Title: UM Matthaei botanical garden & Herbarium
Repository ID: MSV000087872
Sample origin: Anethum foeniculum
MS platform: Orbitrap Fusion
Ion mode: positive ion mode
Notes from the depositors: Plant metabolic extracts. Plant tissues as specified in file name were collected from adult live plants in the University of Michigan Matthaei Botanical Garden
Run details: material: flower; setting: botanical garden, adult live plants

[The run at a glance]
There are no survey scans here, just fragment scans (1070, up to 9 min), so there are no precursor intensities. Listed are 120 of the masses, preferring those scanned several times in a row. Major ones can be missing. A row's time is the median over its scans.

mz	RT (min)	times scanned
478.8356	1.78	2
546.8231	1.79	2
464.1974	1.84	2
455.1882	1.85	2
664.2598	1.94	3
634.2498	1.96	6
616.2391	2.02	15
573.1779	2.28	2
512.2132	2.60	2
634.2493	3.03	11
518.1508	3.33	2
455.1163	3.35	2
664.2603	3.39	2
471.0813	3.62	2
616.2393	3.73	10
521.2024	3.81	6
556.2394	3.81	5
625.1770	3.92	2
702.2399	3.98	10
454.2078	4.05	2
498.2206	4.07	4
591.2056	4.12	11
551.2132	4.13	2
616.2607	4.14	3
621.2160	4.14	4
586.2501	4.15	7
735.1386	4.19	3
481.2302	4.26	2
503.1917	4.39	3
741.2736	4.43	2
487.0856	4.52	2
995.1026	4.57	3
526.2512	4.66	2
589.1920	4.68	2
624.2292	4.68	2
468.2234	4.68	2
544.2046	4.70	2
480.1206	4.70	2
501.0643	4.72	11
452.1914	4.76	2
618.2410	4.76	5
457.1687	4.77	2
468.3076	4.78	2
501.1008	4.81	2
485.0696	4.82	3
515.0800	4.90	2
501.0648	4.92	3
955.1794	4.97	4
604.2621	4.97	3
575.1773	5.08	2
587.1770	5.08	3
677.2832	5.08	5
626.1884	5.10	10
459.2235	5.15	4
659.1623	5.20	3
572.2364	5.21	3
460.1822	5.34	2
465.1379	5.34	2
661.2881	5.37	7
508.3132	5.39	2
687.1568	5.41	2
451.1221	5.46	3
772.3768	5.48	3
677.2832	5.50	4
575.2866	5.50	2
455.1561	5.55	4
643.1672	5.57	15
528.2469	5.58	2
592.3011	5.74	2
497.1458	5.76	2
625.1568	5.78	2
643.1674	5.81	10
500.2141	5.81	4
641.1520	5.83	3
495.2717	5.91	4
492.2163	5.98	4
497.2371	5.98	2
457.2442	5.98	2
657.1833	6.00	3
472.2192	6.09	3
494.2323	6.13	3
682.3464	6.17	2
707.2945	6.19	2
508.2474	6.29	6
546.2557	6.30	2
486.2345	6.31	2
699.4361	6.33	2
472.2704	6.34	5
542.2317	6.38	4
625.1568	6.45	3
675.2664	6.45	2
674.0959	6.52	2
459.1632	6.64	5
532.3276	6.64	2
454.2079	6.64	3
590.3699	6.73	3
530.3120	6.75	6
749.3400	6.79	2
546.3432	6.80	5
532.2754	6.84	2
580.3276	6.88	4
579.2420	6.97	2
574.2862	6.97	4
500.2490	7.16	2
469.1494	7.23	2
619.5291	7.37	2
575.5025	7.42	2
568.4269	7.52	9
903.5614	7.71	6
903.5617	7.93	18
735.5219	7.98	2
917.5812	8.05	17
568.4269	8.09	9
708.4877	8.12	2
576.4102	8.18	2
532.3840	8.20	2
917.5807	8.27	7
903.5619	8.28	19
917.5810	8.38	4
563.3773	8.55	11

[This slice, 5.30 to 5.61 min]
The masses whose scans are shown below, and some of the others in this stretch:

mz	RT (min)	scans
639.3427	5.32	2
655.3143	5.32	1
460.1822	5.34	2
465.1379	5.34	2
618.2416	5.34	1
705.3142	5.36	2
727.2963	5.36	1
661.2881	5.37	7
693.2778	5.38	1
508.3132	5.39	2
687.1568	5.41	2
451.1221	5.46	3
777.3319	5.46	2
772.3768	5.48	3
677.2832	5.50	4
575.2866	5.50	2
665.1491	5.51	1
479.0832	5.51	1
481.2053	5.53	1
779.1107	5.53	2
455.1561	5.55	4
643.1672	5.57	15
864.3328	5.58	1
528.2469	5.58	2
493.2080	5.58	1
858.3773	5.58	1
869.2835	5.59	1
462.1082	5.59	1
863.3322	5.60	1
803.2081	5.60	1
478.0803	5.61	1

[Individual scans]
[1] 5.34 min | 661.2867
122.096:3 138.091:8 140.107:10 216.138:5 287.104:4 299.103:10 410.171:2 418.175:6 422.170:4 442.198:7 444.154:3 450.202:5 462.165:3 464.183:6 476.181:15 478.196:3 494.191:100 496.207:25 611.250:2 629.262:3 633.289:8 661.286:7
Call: C35H41N4O9+; most likely C35H40N4O9 as [M+H]+. No structure assigned. Likely class: Tetrapyrroles and derivatives.
Annotated peaks: 138.091: C8H12NO+ | 140.107: C8H14NO+ | 216.138: C14H18NO+ | 299.103: C16H15N2O4+ | 418.175: C24H24N3O4+ | 442.198: C23H28N3O6+ | 450.202: C25H28N3O5+ | 464.183: C25H26N3O6+ | 476.181: C26H26N3O6+ | 494.191: C26H28N3O7+ | 496.207: C26H30N3O7+ | 661.286: precursor

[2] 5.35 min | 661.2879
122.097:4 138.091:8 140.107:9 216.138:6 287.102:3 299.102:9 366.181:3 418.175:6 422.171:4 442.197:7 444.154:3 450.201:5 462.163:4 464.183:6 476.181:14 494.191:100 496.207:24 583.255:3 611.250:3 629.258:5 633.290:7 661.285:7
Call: C35H41N4O9+; most likely C35H40N4O9 as [M+H]+. No structure assigned. Likely class: Tetrapyrroles and derivatives.
Annotated peaks: 122.097: C8H12N+ | 138.091: C8H12NO+ | 140.107: C8H14NO+ | 216.138: C14H18NO+ | 299.102: C16H15N2O4+ | 418.175: C24H24N3O4+ | 422.171: C23H24N3O5+ | 442.197: C23H28N3O6+ | 450.201: C25H28N3O5+ | 464.183: C25H26N3O6+ | 476.181: C26H26N3O6+ | 494.191: C26H28N3O7+ | 496.207: C26H30N3O7+ | 629.258: C34H37N4O8+ loss of CH4O | 633.290: C34H41N4O8+ loss of CO | 661.285: precursor

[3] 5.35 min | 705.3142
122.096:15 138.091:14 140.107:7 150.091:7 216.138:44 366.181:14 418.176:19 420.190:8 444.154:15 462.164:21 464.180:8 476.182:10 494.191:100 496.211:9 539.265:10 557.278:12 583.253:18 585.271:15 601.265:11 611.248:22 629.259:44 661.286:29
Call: Small ions: 122.096 C8H12N+. Ranked ion formulas (unconfirmed): C38H49N4O5S2+ 0.33.

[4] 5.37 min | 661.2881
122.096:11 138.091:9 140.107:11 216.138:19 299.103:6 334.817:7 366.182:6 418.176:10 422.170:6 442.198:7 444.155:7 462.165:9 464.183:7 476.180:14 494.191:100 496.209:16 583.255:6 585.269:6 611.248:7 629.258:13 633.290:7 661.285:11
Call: C35H41N4O9+; most likely C35H40N4O9 as [M+H]+. No structure assigned. Likely class: Tetrapyrroles and derivatives.
Annotated peaks: 122.096: C8H12N+ | 138.091: C8H12NO+ | 140.107: C8H14NO+ | 216.138: C14H18NO+ | 299.103: C16H15N2O4+ | 366.182: C21H24N3O3+ | 418.176: C24H24N3O4+ | 422.170: C23H24N3O5+ | 442.198: C23H28N3O6+ | 444.155: C25H22N3O5+ | 462.165: C25H24N3O6+ | 494.191: C26H28N3O7+ | 496.209: C26H30N3O7+ | 583.255: C33H35N4O6+ loss of C2H6O3 | 611.248: C34H35N4O7+ | 633.290: C34H41N4O8+ loss of CO | 661.285: precursor

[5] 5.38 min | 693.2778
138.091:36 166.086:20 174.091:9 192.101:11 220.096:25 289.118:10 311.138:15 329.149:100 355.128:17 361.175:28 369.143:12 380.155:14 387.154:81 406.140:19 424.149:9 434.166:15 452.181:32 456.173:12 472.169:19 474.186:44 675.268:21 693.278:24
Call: Best ion formula, uncertain: C35H41N4O11+. A better scan would help confirm this.
Annotated peaks: 138.091: C8H12NO+ | 166.086: C9H12NO2+ | 174.091: C11H12NO+ | 192.101: C9H12N4O+• | 289.118: C15H17N2O4+ | 311.138: C18H19N2O3+ | 329.149: C18H21N2O4+ | 355.128: C19H19N2O5+ | 361.175: C19H25N2O5+ | 369.143: C17H23NO8+• | 380.155: C15H26NO10+ | 387.154: C20H23N2O6+ | 406.140: C22H20N3O5+ | 434.166: C18H28NO11+ | 452.181: C24H26N3O6+ | 474.186: C23H28N3O8+ | 675.268: C35H39N4O10+ loss of H2O | 693.278: precursor

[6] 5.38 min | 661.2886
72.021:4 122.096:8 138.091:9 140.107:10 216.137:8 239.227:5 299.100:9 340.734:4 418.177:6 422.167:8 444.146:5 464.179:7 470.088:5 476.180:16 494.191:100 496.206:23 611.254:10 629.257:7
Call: C35H41N4O9+; most likely C35H40N4O9 as [M+H]+. No structure assigned. Likely class: Tetrapyrroles and derivatives.
Annotated peaks: 122.096: C8H12N+ | 138.091: C8H12NO+ | 140.107: C8H14NO+ | 418.177: C24H24N3O4+ | 444.146: C26H22NO6+ | 476.180: C26H26N3O6+ | 494.191: C26H28N3O7+ | 496.206: C26H30N3O7+ | 611.254: C34H35N4O7+

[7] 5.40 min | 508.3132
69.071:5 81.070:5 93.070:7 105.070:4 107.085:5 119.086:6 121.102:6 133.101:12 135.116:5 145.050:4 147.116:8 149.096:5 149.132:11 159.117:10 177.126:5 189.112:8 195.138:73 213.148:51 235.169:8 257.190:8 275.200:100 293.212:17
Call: C24H46NO10+; most likely C24H42O10 as [M+NH4]+. No structure assigned.
Annotated peaks: 69.071: C5H9+ | 81.070: C6H9+ | 93.070: C7H9+ | 105.070: C8H9+ | 107.085: C8H11+ | 119.086: C9H11+ | 121.102: C9H13+ | 133.101: C10H13+ | 145.050: C6H9O4+ | 147.116: C11H15+ | 149.096: C10H13O+ | 149.132: C11H17+ | 159.117: C12H15+ | 189.112: C9H17O4+ | 195.138: C12H19O2+ | 213.148: C12H21O3+ | 235.169: C15H23O2+ | 257.190: C18H25O+ | 275.200: C18H27O2+

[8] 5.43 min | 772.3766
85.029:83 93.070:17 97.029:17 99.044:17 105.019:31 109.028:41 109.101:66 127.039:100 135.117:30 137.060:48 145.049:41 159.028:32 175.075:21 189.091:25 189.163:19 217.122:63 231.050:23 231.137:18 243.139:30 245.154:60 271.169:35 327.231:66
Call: Small ions: 135.117 C10H15+, 109.101 C8H13+, 105.019 C3H5O4+, 99.044 C5H7O2+, 97.029 C5H5O2+, 93.070 C7H9+, 85.029 C4H5O2+.

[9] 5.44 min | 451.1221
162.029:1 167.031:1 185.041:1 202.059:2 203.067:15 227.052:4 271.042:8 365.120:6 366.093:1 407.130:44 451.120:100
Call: C19H24NaO11+; most likely C19H24O11 as [M+Na]+. No structure assigned. Likely class: Organooxygen compounds.
Annotated peaks: 203.067: C10H12NaO3+ | 227.052: C8H12NaO6+ | 271.042: C9H12NaO8+ | 365.120: C16H22NaO8+ loss of C3H2O3 | 407.130: C18H24NaO9+ loss of CO2 | 451.120: precursor

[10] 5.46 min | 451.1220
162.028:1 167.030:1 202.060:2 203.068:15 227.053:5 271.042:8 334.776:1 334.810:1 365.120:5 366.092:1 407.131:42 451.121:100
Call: C19H24NaO11+; most likely C19H24O11 as [M+Na]+. No structure assigned. Likely class: Organooxygen compounds.
Annotated peaks: 203.068: C10H12NaO3+ | 227.053: C8H12NaO6+ | 271.042: C9H12NaO8+ | 365.120: C16H22NaO8+ loss of C3H2O3 | 407.131: C18H24NaO9+ loss of CO2 | 451.121: precursor

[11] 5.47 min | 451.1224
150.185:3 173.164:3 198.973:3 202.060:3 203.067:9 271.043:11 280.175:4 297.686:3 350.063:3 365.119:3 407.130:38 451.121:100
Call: C19H24NaO11+; most likely C19H24O11 as [M+Na]+. No structure assigned. Likely class: Organooxygen compounds.
Annotated peaks: 203.067: C10H12NaO3+ | 271.043: C9H12NaO8+ | 407.130: C18H24NaO9+ loss of CO2 | 451.121: precursor

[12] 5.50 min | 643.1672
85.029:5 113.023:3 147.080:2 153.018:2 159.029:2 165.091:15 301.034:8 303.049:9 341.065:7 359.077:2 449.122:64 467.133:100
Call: Best ion formula, uncertain: C31H31O15+.
Annotated peaks: 85.029: C4H5O2+ | 165.091: C10H13O2+ | 301.034: C15H9O7+ | 303.049: C15H11O7+ | 341.065: C18H13O7+ | 449.122: C25H21O8+ | 467.133: C25H23O9+

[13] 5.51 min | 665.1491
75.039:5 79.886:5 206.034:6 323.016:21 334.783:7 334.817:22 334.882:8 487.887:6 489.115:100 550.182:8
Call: C31H30NaO15+; most likely C31H30O15 as [M+Na]+. No structure assigned. This ion alone may not settle the call.
Annotated peaks: 323.016: C15H8NaO7+ | 489.115: C25H22NaO9+

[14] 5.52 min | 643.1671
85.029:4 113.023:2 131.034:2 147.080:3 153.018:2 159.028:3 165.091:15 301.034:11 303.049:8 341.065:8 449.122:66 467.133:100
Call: Appears at about the same time as scan 13, and the two masses fit one molecule, C31H30O15, as [M+Na]+ there and [M+H]+ here. That would make the ion C31H31O15+.
Annotated peaks: 85.029: C4H5O2+ | 165.091: C10H13O2+ | 301.034: C15H9O7+ | 303.049: C15H11O7+ | 341.065: C18H13O7+ | 449.122: C25H21O8+ | 467.133: C25H23O9+

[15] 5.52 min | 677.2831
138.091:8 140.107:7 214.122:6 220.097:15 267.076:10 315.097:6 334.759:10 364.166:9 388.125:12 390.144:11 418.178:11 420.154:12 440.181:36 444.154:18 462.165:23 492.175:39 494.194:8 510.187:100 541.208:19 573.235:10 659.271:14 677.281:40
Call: Precursor loses H2O to 659.271. Small ions: 140.107 C8H14NO+.

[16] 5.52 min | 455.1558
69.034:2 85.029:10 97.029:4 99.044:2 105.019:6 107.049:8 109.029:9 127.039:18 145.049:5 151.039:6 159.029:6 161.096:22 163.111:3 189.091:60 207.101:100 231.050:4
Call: Best ion formula, uncertain: C21H27O11+.
Annotated peaks: 85.029: C4H5O2+ | 97.029: C5H5O2+ | 105.019: C3H5O4+ | 107.049: C7H7O+ | 109.029: C6H5O2+ | 127.039: C6H7O3+ | 145.049: C6H9O4+ | 151.039: C8H7O3+ | 159.029: C6H7O5+ | 161.096: C11H13O+ | 189.091: C12H13O2+ | 207.101: C12H15O3+

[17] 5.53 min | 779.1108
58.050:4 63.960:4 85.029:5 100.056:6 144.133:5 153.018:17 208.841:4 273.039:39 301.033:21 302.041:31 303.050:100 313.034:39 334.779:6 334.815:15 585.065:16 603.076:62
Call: C36H27O20+; most likely C36H26O20 as [M+H]+. No structure assigned. Likely class: Flavonoids.
Annotated peaks: 85.029: C4H5O2+ | 153.018: C7H5O4+ | 273.039: C14H9O6+ | 301.033: C15H9O7+ | 302.041: C15H10O7+• | 303.050: C15H11O7+ | 313.034: C16H9O7+ | 585.065: C30H17O13+ | 603.076: C30H19O14+

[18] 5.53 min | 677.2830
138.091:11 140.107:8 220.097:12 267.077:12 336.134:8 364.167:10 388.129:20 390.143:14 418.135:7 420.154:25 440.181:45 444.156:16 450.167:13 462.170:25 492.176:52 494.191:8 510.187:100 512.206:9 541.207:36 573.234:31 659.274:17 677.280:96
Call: Precursor loses H2O to 659.274.

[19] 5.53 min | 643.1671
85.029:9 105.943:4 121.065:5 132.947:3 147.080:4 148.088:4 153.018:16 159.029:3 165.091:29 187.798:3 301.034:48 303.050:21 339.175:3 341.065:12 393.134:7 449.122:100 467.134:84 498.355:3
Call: Elutes with scan 13, and together they fit one molecule, C31H30O15, as [M+Na]+ there and [M+H]+ here. The ion is then C31H31O15+.
Annotated peaks: 85.029: C4H5O2+ | 121.065: C8H9O+ | 147.080: C10H11O+ | 153.018: C7H5O4+ | 165.091: C10H13O2+ | 301.034: C15H9O7+ | 303.050: C15H11O7+ | 341.065: C18H13O7+ | 393.134: C23H21O6+ | 449.122: C25H21O8+ | 467.134: C25H23O9+

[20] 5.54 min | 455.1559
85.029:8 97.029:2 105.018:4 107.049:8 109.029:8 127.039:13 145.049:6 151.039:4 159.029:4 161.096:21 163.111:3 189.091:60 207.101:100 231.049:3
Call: Best ion formula, uncertain: C21H27O11+.
Annotated peaks: 85.029: C4H5O2+ | 105.018: C3H5O4+ | 107.049: C7H7O+ | 109.029: C6H5O2+ | 127.039: C6H7O3+ | 145.049: C6H9O4+ | 159.029: C6H7O5+ | 161.096: C11H13O+ | 189.091: C12H13O2+ | 207.101: C12H15O3+

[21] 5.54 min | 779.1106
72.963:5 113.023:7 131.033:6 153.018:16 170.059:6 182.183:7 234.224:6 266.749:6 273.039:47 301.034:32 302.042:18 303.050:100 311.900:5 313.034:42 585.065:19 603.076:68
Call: C36H27O20+; most likely C36H26O20 as [M+H]+. No structure assigned. Likely class: Flavonoids.
Annotated peaks: 113.023: C5H5O3+ | 153.018: C7H5O4+ | 273.039: C14H9O6+ | 301.034: C15H9O7+ | 302.042: C15H10O7+• | 303.050: C15H11O7+ | 313.034: C16H9O7+ | 585.065: C30H17O13+ | 603.076: C30H19O14+

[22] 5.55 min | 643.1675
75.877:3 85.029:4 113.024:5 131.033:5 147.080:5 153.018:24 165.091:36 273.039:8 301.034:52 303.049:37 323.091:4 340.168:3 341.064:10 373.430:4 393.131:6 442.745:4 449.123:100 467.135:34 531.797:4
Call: Comes out with scan 13, and the two masses fit one molecule, C31H30O15, as [M+Na]+ there and [M+H]+ here. The ion is then C31H31O15+.
Annotated peaks: 85.029: C4H5O2+ | 113.024: C5H5O3+ | 131.033: C5H7O4+ | 147.080: C10H11O+ | 153.018: C7H5O4+ | 165.091: C10H13O2+ | 273.039: C14H9O6+ | 301.034: C15H9O7+ | 303.049: C15H11O7+ | 323.091: C19H15O5+ | 341.064: C18H13O7+ | 449.123: C25H21O8+ | 467.135: C25H23O9+

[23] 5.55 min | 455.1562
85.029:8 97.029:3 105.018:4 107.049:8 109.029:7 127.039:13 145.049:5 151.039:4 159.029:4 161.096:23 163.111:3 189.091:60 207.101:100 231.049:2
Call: Best ion formula, uncertain: C21H27O11+.
Annotated peaks: 85.029: C4H5O2+ | 107.049: C7H7O+ | 109.029: C6H5O2+ | 127.039: C6H7O3+ | 145.049: C6H9O4+ | 159.029: C6H7O5+ | 161.096: C11H13O+ | 189.091: C12H13O2+ | 207.101: C12H15O3+

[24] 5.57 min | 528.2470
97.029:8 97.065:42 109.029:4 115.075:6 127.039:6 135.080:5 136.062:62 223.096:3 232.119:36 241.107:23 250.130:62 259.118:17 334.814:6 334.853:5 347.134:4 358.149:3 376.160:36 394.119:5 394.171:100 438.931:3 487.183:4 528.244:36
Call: Small ions: 127.039 C6H7O3+, 97.065 C6H9O+, 97.029 C5H5O2+.

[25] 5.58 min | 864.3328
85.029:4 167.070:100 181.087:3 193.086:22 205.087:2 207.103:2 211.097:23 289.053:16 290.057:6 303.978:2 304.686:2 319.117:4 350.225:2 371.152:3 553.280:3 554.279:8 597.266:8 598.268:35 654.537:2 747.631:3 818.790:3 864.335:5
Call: C41H54NO19+; most likely C41H50O19 as [M+NH4]+. No structure assigned. Likely class: Lignan glycosides.
Annotated peaks: 167.070: C9H11O3+ | 193.086: C11H13O3+ | 211.097: C11H15O4+ | 319.117: C17H19O6+ | 554.279: C24H44NO13+ | 864.335: precursor

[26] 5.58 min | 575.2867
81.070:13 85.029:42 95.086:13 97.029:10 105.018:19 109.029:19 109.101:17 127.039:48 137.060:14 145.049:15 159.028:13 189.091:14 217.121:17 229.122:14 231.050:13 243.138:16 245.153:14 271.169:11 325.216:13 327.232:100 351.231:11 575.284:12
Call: C31H43O10+; most likely C31H42O10 as [M+H]+. No structure assigned.
Annotated peaks: 81.070: C6H9+ | 85.029: C4H5O2+ | 95.086: C7H11+ | 97.029: C5H5O2+ | 105.018: C3H5O4+ | 109.029: C6H5O2+ | 109.101: C8H13+ | 127.039: C6H7O3+ | 137.060: C8H9O2+ | 145.049: C6H9O4+ | 159.028: C6H7O5+ | 189.091: C12H13O2+ | 229.122: C15H17O2+ | 231.050: C9H11O7+ | 243.138: C16H19O2+ | 245.153: C16H21O2+ | 271.169: C18H23O2+ | 325.216: C22H29O2+ | 327.232: C22H31O2+ | 351.231: C24H31O2+ | 575.284: precursor

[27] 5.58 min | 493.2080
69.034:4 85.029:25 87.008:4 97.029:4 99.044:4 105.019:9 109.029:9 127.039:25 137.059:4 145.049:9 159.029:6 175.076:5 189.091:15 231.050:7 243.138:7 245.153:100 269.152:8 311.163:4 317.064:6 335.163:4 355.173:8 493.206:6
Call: Small ions: 127.039 C6H7O3+, 109.029 C6H5O2+, 105.019 C3H5O4+, 85.029 C4H5O2+. Ranked ion formulas (unconfirmed): C26H29N4O6+ 0.48.

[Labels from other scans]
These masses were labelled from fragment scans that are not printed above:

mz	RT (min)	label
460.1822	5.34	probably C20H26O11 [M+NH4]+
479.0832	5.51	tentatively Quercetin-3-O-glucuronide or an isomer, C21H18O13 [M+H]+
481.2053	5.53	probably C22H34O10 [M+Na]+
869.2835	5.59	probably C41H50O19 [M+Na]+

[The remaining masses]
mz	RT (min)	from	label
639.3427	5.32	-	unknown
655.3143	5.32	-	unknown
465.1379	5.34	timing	probably [M+Na]+ of the molecule that gives 460.1822 (C20H26O11)
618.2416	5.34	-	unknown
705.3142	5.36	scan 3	unknown
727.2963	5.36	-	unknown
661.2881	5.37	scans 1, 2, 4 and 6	probably C35H40N4O9 [M+H]+
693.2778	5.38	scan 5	tentatively C35H41N4O11+
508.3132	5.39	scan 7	probably C24H42O10 [M+NH4]+
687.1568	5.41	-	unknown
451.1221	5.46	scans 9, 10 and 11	probably C19H24O11 [M+Na]+
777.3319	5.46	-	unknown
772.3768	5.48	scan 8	unknown
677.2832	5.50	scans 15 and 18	unknown
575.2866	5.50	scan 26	probably C31H42O10 [M+H]+
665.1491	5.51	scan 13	probably C31H30O15 [M+Na]+
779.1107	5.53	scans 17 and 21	probably C36H26O20 [M+H]+
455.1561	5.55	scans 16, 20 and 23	tentatively C21H27O11+
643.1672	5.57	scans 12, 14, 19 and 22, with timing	probably [M+H]+ of the molecule that gives 665.1491 (C31H30O15)
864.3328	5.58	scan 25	probably C41H50O19 [M+NH4]+
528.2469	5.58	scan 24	unknown
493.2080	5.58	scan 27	unknown
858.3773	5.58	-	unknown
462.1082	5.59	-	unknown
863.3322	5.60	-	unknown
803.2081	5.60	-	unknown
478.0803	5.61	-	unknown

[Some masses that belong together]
- At 5.34 min, 2 masses probably come from one molecule, C20H26O11: 460.1822 [M+NH4]+ and 465.1379 [M+Na]+.
- At 5.51 min, 2 masses probably come from one molecule, C31H30O15: 665.1491 [M+Na]+ and 643.1672 [M+H]+.